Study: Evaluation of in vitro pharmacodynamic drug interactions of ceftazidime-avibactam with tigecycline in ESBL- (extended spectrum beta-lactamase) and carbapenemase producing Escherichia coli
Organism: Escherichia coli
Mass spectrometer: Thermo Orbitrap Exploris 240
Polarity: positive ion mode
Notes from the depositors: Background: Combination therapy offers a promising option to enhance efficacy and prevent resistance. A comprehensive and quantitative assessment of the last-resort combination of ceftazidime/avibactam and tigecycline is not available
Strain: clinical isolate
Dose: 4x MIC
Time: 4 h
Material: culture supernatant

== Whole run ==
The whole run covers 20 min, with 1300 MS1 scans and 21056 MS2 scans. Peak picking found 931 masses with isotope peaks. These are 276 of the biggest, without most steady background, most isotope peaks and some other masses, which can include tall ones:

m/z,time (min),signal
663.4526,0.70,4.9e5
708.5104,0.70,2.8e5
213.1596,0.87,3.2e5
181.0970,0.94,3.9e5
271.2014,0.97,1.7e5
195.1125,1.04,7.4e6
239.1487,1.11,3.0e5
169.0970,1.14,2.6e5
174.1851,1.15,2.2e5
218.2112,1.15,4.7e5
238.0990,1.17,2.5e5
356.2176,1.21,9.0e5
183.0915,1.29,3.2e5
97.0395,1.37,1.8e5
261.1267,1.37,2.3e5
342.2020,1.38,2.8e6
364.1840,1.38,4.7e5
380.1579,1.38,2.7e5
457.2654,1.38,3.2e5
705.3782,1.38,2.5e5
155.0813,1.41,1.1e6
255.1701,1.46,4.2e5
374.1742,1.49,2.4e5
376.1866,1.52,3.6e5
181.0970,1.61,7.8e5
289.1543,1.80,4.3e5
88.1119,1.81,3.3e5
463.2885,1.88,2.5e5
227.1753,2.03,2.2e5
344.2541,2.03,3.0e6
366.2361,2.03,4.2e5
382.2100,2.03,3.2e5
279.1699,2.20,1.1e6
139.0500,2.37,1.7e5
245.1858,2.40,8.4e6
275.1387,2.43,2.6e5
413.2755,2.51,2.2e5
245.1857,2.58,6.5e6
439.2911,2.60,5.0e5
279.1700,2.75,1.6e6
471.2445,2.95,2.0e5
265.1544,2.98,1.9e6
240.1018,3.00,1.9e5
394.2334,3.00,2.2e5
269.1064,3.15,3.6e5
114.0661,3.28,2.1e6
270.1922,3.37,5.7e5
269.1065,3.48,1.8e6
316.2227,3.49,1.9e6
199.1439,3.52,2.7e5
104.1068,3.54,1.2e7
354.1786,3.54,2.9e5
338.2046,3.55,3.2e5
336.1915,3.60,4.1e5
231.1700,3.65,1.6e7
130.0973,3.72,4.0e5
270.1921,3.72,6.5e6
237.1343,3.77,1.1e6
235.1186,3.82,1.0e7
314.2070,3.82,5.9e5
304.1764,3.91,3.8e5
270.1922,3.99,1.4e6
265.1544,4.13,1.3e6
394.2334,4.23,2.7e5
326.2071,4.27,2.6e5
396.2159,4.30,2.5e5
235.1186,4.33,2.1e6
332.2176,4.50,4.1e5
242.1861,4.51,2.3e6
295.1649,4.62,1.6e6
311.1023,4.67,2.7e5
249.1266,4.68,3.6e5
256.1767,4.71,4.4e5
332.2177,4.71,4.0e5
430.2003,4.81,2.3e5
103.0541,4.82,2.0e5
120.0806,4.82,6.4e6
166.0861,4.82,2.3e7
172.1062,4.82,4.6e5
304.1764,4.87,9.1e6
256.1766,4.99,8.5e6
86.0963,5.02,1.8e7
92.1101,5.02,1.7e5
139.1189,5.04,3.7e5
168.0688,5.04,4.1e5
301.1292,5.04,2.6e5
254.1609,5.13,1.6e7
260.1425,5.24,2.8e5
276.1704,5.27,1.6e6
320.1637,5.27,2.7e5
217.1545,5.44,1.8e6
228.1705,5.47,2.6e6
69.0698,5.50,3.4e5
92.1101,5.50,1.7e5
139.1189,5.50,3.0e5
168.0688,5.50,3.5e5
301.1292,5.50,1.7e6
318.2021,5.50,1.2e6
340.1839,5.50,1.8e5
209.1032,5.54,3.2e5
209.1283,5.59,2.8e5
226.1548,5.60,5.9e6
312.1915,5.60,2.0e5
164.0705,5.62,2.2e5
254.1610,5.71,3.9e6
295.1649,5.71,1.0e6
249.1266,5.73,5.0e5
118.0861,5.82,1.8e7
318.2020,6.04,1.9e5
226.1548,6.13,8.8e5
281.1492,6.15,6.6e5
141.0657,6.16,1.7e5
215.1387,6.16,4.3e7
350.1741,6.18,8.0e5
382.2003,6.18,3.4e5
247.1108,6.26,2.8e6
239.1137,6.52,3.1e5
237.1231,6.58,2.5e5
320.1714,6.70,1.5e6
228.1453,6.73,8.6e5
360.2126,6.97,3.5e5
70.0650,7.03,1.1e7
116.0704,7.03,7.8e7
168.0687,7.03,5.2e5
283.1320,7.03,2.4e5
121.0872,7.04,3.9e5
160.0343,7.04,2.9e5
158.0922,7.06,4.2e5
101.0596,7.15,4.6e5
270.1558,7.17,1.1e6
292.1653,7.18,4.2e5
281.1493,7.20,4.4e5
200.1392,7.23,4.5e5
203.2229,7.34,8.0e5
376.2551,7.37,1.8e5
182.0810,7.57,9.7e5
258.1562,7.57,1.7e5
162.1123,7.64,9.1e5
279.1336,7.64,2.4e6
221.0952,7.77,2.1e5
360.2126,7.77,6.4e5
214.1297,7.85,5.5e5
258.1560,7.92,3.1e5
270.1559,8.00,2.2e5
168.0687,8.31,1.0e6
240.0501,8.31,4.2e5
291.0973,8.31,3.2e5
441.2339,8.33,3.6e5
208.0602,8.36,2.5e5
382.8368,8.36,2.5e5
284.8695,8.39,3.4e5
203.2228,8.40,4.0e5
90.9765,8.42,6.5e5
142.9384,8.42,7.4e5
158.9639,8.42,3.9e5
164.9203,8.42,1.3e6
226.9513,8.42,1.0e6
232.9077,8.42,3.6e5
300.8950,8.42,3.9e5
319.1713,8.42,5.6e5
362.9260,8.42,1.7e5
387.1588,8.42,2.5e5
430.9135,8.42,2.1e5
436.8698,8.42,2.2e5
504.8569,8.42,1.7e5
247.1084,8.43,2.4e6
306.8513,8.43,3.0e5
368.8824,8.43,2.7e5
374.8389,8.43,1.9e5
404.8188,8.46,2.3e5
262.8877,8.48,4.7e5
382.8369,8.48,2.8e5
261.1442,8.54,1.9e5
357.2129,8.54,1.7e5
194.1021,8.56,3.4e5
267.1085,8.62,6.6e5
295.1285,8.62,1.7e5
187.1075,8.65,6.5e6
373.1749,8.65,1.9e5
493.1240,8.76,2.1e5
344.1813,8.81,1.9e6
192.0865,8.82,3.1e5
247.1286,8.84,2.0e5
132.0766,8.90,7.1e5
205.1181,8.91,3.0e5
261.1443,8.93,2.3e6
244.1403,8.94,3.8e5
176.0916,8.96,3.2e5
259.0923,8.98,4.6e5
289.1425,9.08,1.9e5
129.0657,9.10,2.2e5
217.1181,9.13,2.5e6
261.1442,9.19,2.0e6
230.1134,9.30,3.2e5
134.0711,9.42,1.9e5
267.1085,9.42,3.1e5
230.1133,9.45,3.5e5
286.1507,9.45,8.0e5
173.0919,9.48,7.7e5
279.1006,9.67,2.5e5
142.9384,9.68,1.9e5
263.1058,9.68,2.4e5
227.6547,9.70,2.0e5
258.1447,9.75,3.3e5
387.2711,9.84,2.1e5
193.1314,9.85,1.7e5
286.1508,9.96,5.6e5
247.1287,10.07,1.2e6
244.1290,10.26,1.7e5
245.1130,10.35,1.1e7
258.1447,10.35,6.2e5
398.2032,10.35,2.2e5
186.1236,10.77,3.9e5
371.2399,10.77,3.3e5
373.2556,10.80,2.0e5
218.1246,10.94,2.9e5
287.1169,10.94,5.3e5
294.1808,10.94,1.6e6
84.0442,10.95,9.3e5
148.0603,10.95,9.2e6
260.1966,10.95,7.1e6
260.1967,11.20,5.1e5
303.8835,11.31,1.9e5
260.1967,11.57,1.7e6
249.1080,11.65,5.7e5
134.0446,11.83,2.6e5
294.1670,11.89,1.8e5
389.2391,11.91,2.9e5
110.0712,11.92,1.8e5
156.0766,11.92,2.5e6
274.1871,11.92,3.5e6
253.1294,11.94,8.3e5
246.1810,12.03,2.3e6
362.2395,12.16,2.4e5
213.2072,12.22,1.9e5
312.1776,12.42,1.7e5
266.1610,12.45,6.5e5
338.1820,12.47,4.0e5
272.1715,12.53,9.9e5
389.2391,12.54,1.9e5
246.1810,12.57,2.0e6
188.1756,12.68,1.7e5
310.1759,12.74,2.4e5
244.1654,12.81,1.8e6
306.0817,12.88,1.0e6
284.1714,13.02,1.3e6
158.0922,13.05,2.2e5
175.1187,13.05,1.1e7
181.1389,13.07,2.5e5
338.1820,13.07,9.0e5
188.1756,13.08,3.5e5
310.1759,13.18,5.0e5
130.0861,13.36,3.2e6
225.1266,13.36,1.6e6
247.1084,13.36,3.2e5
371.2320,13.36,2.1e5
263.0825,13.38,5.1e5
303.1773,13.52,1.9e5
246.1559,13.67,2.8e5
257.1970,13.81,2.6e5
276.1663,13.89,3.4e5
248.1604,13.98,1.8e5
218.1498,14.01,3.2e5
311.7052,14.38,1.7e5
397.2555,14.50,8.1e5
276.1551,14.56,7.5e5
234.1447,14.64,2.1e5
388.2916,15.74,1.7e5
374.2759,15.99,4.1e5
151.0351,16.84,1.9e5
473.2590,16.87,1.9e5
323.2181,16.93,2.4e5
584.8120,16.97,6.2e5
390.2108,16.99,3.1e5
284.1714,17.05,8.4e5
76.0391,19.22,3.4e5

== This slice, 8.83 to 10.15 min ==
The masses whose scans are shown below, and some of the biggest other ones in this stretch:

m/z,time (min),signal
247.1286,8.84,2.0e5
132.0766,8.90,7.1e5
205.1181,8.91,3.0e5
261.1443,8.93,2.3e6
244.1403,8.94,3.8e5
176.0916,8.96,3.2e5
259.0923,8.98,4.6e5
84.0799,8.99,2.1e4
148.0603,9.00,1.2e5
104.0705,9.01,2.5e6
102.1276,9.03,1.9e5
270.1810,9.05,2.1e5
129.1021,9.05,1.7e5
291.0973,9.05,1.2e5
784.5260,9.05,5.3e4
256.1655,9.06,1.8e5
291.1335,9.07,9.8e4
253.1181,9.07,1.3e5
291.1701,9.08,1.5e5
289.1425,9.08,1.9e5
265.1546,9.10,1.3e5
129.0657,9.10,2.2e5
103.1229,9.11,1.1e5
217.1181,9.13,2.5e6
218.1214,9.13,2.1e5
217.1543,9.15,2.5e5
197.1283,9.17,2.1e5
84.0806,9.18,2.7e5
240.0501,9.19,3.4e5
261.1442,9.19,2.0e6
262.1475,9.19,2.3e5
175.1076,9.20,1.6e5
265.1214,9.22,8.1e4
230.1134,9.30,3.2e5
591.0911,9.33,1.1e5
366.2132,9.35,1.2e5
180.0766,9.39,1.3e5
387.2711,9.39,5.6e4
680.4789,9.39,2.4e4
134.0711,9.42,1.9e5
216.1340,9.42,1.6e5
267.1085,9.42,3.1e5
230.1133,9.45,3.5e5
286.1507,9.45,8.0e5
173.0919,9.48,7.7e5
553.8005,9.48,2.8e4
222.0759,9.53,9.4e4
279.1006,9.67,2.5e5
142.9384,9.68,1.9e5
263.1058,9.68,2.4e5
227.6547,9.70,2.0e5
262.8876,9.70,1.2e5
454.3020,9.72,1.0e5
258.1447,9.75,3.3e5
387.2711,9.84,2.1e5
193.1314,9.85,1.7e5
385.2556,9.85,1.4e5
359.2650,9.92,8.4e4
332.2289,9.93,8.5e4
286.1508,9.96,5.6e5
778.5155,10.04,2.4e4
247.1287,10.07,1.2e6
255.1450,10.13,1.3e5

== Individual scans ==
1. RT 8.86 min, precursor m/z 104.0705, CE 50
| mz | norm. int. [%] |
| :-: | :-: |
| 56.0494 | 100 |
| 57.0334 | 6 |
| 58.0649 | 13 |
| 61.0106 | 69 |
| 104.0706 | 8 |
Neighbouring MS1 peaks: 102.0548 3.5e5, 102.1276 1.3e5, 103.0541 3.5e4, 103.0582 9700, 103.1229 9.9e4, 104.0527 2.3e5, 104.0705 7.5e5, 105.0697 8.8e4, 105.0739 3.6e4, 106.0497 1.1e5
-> Ion C4H10NO2+, likely [M+H]+ of C4H9NO2; structure open. Estimated probability 0.86.
Peak assignments: 56.0494 C3H6N+ (CH4O2 lost) | 57.0334 C3H5O+ (CH5NO lost) | 58.0649 C3H8N+ (CH2O2 lost) | 104.0706 precursor
Structure candidates for C4H9NO2 [M+H]+, most likely first: 11% (3-aminooxetan-3-yl)methanol, NC1(CO)COC1 | 89% other

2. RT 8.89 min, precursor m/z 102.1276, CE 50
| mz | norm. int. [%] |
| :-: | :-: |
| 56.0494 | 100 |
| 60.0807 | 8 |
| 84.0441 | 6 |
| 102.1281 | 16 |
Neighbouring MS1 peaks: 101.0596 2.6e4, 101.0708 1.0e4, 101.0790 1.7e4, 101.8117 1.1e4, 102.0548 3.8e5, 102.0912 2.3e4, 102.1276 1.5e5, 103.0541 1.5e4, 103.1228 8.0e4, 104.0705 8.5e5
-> The ion is C6H16N+. The spectrum may be mixed.

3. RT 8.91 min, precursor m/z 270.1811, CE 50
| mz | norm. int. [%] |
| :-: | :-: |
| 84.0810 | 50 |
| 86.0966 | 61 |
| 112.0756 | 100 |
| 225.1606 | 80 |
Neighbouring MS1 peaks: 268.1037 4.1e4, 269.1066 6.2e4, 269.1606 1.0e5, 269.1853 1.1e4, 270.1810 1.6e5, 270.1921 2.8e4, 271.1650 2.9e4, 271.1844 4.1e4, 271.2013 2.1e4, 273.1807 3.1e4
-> Best ion formula, uncertain: C13H24N3O3+. Estimated probability 0.55.
Peak assignments: 84.0810 C5H10N+ | 86.0966 C5H12N+ | 112.0756 C6H10NO+ | 225.1606 C12H21N2O2+ (CH3NO lost)

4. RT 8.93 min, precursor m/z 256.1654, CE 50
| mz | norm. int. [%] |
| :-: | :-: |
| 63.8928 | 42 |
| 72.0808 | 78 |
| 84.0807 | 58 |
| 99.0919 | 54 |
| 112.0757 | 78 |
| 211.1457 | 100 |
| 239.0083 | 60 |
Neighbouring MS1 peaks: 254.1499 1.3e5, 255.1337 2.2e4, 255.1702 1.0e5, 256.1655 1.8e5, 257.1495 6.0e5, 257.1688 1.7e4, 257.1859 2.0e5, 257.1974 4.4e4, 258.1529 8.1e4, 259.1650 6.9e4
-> Best ion formula, uncertain: C12H22N3O3+. Estimated probability 0.72.
Peak assignments: 72.0808 C4H10N+ | 84.0807 C5H10N+ | 99.0919 C5H11N2+ | 112.0757 C6H10NO+

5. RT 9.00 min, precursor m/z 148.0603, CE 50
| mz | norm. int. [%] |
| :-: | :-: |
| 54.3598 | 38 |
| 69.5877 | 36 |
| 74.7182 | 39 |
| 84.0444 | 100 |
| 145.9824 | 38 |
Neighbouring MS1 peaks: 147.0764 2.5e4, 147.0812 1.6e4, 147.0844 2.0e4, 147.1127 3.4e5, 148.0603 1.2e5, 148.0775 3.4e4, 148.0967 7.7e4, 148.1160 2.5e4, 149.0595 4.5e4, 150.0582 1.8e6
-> The ion is C5H10NO4+. This scan alone may not settle the call. Some main peaks are unassigned, so the spectrum may be mixed. The spectrum may be mixed.

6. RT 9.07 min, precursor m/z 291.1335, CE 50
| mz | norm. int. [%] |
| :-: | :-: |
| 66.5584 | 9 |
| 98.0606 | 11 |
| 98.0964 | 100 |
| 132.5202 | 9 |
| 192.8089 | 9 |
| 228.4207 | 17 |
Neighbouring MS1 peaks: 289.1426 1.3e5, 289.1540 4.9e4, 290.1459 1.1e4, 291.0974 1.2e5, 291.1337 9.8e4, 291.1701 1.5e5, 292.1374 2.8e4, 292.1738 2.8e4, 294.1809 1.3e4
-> Best ion formula, uncertain: C15H19N2O4+. Estimated probability 0.86. The spectrum may be mixed.
Peak assignments: 98.0606 C5H8NO+ | 98.0964 C6H12N+

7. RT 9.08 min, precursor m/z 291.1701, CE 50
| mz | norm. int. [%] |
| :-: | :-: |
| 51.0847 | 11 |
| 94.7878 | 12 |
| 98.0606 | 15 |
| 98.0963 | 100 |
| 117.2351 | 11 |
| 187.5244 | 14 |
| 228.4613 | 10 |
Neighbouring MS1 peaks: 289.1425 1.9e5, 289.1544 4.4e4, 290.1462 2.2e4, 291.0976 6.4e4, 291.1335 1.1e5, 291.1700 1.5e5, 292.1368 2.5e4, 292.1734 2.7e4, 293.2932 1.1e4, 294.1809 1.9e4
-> Ion C16H23N2O3+, likely [M+H]+ of C16H22N2O3; structure open. Estimated probability 0.95. Likely class: Benzene and substituted derivatives. The spectrum may be mixed.
Peak assignments: 98.0606 C5H8NO+ | 98.0963 C6H12N+
Structure candidates for C16H22N2O3 [M+H]+, most likely first: 38% ethyl piperidinoacetylaminobenzoate, CCOC(=O)c1ccc(NC(=O)CN2CCCCC2)cc1 | 62% other

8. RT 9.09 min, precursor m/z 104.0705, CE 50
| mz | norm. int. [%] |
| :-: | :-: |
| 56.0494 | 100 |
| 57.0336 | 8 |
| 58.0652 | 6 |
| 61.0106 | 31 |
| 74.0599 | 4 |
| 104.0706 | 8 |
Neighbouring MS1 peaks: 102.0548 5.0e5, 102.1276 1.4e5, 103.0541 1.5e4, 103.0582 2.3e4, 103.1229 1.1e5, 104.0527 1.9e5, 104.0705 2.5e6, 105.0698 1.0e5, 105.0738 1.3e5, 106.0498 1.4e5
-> The ion is C4H10NO2+. Estimated probability 1.00.
Peak assignments: 56.0494 C3H6N+ (CH4O2 lost) | 57.0336 C3H5O+ (CH5NO lost) | 58.0652 C3H8N+ (CH2O2 lost) | 74.0599 C3H8NO+ (CH2O lost) | 104.0706 precursor

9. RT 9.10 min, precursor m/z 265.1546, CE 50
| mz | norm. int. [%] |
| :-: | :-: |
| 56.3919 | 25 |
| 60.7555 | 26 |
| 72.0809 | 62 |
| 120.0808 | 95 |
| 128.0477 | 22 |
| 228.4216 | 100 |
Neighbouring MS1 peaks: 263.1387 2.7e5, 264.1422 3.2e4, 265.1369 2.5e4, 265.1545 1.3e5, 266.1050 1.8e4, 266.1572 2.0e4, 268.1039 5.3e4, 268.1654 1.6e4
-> The ion is C14H21N2O3+. Estimated probability 0.92. Likely class: Carboxylic acids and derivatives.
Peak assignments: 72.0809 C4H10N+ | 120.0808 C8H10N+
Structure candidates for C14H20N2O3 [M+H]+, most likely first: 9% Valylphenylalanine, CC(C)C(N)C(=O)NC(Cc1ccccc1)C(=O)O | 6% Phenylalanylvaline, CC(C)C(NC(=O)C(N)Cc1ccccc1)C(=O)O | 85% other

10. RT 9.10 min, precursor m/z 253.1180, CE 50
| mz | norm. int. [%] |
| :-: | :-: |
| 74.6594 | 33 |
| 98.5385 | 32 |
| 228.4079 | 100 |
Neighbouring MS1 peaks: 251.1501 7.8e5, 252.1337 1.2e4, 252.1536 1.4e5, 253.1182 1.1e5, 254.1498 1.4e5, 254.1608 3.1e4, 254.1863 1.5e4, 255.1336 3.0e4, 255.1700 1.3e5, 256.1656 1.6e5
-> Best ion formula, uncertain: C12H17N2O4+. This scan alone may not settle the call. Some main peaks are unassigned, so the spectrum may be mixed.

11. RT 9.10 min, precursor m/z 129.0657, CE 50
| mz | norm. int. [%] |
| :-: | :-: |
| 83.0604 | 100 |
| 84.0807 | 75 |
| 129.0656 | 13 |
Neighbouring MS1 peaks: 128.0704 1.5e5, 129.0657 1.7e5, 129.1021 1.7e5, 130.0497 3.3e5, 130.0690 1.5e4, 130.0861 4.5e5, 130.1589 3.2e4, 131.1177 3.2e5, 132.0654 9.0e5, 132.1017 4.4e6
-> Ion C5H9N2O2+, likely [M+H]+ of C5H8N2O2; structure open. Estimated probability 0.89. Likely class: Carboxylic acids and derivatives. This scan alone may not settle the call.
Peak assignments: 83.0604 C4H7N2+ (CH2O2 lost) | 129.0656 precursor
Structure candidates for C5H8N2O2 [M+H]+, most likely first: 13% 1,4,5,6-tetrahydropyridazine-6-carboxylic acid, O=C(O)C1CCC=NN1 | 5% 2-Amino-4-cyanobutanoic acid, N#CCCC(N)C(=O)O | 4% 3-methyl-4,5-dihydro-1H-pyrazole-5-carboxylic acid, CC1=NNC(C(=O)O)C1 | 4% 1,4,5,6-tetrahydropyrimidine-6-carboxylic acid, O=C(O)C1CCN=CN1 | 74% other

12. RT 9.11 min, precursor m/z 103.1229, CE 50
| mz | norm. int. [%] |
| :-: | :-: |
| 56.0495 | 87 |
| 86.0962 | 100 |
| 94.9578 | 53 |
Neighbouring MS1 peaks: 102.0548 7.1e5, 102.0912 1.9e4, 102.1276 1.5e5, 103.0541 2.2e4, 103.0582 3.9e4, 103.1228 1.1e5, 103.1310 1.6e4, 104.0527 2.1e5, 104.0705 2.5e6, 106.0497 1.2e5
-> Ion C5H15N2+, likely [M+H]+ of C5H14N2; structure open. Estimated probability 0.90. Likely class: Organonitrogen compounds.
Peak assignments: 56.0495 C3H6N+ | 86.0962 C5H12N+ (NH3 lost)
Structure candidates for C5H14N2 [M+H]+, most likely first: 26% Cadaverine, NCCCCCN | 6% Dimethylaminopropylamine, CN(C)CCCN | 4% 2-methylbutane-1,1-diamine, CCC(C)C(N)N | 64% other

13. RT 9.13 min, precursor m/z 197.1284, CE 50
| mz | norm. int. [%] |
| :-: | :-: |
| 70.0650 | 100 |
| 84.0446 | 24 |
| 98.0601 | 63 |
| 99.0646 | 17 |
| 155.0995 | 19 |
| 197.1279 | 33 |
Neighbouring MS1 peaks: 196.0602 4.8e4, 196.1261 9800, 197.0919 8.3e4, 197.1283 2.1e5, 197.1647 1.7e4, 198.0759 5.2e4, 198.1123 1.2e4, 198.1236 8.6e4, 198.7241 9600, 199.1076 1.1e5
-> The ion is C10H17N2O2+. May be an in-source fragment. Estimated probability 0.96.
Peak assignments: 70.0650 C4H8N+ | 84.0446 C4H6NO+ | 98.0601 C5H8NO+ (C5H9NO lost) | 197.1279 precursor

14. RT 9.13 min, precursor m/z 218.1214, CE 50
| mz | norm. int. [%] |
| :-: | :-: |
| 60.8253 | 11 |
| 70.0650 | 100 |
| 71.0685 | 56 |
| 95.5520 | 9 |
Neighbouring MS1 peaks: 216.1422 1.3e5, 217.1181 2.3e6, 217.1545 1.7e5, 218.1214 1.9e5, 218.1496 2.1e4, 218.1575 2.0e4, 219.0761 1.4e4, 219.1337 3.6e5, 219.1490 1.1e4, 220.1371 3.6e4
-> Ion C9H17N2O4+, likely [M+H]+ of C9H16N2O4; structure open. Estimated probability 0.93. Likely class: Carboxylic acids and derivatives. The selected precursor is its M+1 isotope peak.

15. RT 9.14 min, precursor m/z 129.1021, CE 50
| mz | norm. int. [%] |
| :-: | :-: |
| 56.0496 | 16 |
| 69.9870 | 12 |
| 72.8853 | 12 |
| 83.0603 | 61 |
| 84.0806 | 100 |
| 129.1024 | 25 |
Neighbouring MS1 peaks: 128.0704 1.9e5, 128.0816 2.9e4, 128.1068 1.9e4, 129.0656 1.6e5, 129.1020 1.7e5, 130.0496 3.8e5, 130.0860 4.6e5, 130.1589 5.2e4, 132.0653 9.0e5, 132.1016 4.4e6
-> Ion C6H13N2O+, likely [M+H]+ of C6H12N2O; structure open. Estimated probability 0.91.
Peak assignments: 56.0496 C3H6N+ (C3H7NO lost) | 83.0603 C4H7N2+ (C2H6O lost) | 84.0806 C5H10N+ (CH3NO lost) | 129.1024 precursor
Structure candidates for C6H12N2O [M+H]+, most likely first: 25% NC1CCCCNC1=O | 75% other

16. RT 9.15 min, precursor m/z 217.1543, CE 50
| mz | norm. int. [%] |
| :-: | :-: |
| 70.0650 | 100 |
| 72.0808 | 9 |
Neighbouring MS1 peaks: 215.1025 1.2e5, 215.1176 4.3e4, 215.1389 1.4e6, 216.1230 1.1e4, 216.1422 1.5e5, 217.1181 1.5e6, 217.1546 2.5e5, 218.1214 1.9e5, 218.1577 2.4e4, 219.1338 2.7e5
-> The ion is C10H21N2O3+. Estimated probability 0.99. Likely class: Carboxylic acids and derivatives.
Peak assignments: 70.0650 C4H8N+ | 72.0808 C4H10N+
Structure candidates for C10H20N2O3 [M+H]+, most likely first: 7% Ornithine-C5:0, CCCCC(=O)NC(CCCN)C(=O)O | 4% Valylvaline, CC(C)C(N)C(=O)NC(C(=O)O)C(C)C | 89% other

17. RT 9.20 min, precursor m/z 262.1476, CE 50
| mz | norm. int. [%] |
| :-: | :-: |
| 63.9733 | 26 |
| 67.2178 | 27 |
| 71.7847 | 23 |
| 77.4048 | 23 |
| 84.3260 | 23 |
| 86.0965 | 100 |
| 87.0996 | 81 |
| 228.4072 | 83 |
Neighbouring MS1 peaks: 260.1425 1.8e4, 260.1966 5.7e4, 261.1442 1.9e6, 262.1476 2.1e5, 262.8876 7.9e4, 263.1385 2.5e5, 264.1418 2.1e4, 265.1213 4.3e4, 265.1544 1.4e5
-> The ion is C11H21N2O5+. The selected precursor is its M+1 isotope peak.

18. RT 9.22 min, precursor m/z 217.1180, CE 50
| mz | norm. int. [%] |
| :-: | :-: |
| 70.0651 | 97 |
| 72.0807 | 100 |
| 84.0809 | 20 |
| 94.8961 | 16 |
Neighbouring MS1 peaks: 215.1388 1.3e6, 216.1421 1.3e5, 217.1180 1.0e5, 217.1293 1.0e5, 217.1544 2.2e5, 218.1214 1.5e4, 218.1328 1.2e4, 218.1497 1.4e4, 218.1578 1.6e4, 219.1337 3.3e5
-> The ion is C9H17N2O4+. Estimated probability 0.99.
Peak assignments: 70.0651 C4H8N+ | 72.0807 C4H10N+ | 84.0809 C5H10N+

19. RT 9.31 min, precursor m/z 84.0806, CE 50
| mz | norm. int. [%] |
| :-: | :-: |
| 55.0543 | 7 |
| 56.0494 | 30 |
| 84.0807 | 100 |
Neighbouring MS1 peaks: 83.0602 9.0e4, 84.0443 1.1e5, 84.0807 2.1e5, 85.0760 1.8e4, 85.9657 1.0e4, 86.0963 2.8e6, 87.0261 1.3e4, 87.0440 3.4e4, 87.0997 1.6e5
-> The ion is C5H10N+. Estimated probability 1.00.
Peak assignments: 55.0543 C4H7+ (CH3N lost) | 56.0494 C3H6N+ (C2H4 lost) | 84.0807 precursor

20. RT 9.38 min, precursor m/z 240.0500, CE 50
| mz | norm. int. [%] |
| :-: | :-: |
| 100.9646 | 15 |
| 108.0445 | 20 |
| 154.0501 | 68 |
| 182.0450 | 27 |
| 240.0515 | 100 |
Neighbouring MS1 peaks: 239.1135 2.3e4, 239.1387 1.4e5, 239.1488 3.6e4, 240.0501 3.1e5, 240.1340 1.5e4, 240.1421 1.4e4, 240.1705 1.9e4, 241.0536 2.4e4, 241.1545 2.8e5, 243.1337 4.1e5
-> Best ion formula, uncertain: C10H10NO6+. Estimated probability 0.69.
Peak assignments: 108.0445 C6H6NO+ | 154.0501 C7H8NO3+ (C3H2O3 lost) | 182.0450 C8H8NO4+ (C2H2O2 lost) | 240.0515 precursor

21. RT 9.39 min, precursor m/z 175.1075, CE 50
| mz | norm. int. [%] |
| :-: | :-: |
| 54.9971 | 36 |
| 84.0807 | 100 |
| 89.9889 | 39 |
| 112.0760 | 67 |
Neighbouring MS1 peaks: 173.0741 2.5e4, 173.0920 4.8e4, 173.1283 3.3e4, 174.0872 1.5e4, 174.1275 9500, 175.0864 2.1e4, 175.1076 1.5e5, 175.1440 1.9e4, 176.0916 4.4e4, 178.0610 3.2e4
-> Ion C7H15N2O3+, likely [M+H]+ of C7H14N2O3; structure open. Estimated probability 0.89. Likely class: Carboxylic acids and derivatives.
Peak assignments: 84.0807 C5H10N+ (C2H5NO3 lost) | 112.0760 C6H10NO+ (CH5NO2 lost)
Structure candidates for C7H14N2O3 [M+H]+, most likely first: 31% N-epsilon-Formyl-L-lysine, NC(CCCCNC=O)C(=O)O | 69% other

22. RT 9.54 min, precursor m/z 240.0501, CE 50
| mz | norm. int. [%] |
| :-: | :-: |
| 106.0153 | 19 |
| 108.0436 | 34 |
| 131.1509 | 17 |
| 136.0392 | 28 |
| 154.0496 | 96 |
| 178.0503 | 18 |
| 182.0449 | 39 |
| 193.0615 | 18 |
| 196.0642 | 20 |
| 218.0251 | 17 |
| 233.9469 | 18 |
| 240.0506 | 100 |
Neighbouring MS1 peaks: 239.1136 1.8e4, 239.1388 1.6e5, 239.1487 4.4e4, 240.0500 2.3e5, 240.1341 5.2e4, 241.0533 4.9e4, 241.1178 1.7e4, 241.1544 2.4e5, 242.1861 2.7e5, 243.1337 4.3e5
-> Ion C10H10NO6+, likely [M+H]+ of C10H9NO6; structure open. Estimated probability 0.73.
Peak assignments: 108.0436 C6H6NO+ | 136.0392 C7H6NO2+ | 154.0496 C7H8NO3+ (C3H2O3 lost) | 178.0503 C9H8NO3+ (CH2O3 lost) | 182.0449 C8H8NO4+ (C2H2O2 lost) | 240.0506 precursor

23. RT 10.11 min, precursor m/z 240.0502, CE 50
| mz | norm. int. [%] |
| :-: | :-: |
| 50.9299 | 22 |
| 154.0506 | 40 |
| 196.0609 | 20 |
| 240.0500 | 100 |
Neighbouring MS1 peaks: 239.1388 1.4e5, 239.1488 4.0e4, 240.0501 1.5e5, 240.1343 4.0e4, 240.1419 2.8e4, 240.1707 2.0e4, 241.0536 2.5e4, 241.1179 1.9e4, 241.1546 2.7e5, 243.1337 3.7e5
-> Ion C10H10NO6+, likely [M+H]+ of C10H9NO6; structure open. This scan alone may not settle the call. Estimated probability 0.85.
Peak assignments: 154.0506 C7H8NO3+ (C3H2O3 lost) | 196.0609 C9H10NO4+ (CO2 lost) | 240.0500 precursor

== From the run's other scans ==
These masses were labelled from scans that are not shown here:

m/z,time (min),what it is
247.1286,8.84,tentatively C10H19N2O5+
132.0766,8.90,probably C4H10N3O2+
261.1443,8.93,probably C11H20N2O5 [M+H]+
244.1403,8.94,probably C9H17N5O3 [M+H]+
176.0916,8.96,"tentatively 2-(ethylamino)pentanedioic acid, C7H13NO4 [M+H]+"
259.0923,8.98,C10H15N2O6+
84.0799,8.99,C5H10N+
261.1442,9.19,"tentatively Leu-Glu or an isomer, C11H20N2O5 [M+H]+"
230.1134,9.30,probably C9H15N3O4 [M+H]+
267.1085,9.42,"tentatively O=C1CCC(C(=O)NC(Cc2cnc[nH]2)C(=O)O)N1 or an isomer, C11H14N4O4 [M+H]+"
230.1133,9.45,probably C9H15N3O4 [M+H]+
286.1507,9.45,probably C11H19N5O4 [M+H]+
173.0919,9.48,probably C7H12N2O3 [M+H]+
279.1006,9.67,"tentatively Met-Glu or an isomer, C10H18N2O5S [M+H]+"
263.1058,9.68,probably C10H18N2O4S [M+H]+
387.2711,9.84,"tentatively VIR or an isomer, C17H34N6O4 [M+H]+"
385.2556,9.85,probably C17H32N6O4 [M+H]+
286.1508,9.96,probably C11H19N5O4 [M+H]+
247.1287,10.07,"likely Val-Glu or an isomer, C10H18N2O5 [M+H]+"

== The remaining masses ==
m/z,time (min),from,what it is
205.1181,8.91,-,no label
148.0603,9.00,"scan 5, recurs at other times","probably C5H10NO4+ (the spectrum may be mixed) (perhaps background, or a peak's tail)"
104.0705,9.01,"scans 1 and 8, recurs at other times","probably C4H9NO2 [M+H]+ (perhaps background, or a peak's tail)"
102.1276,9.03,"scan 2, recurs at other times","probably C6H16N+ (the spectrum may be mixed) (perhaps background, or a peak's tail)"
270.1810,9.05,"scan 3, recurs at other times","tentatively C13H24N3O3+ (perhaps background, or a peak's tail)"
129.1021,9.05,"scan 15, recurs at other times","probably C6H12N2O [M+H]+ (perhaps background, or a peak's tail)"
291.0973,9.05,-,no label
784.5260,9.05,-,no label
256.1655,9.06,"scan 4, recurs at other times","tentatively C12H22N3O3+ (perhaps background, or a peak's tail)"
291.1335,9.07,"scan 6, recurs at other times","tentatively C15H19N2O4+ (the spectrum may be mixed) (perhaps background, or a peak's tail)"
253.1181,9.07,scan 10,tentatively C12H17N2O4+ (the spectrum may be mixed)
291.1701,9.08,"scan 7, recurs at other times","probably C16H22N2O3 [M+H]+ (the spectrum may be mixed) (perhaps background, or a peak's tail)"
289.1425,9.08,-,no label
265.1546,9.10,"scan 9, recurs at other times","C14H21N2O3+ (perhaps background, or a peak's tail)"
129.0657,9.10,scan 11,probably C5H8N2O2 [M+H]+
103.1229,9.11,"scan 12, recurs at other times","probably C5H14N2 [M+H]+ (perhaps background, or a peak's tail)"
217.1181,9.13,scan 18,C9H17N2O4+
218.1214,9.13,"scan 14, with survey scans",probably an isotope peak of 217.1181
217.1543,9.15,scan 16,C10H21N2O3+
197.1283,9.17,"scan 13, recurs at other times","C10H17N2O2+ (perhaps background, or a peak's tail)"
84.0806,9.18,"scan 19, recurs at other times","C5H10N+ (perhaps background, or a peak's tail)"
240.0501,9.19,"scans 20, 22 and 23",probably C10H9NO6 [M+H]+
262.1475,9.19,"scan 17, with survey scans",probably an isotope peak of 261.1442
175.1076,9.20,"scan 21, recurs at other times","probably C7H14N2O3 [M+H]+ (perhaps background, or a peak's tail)"
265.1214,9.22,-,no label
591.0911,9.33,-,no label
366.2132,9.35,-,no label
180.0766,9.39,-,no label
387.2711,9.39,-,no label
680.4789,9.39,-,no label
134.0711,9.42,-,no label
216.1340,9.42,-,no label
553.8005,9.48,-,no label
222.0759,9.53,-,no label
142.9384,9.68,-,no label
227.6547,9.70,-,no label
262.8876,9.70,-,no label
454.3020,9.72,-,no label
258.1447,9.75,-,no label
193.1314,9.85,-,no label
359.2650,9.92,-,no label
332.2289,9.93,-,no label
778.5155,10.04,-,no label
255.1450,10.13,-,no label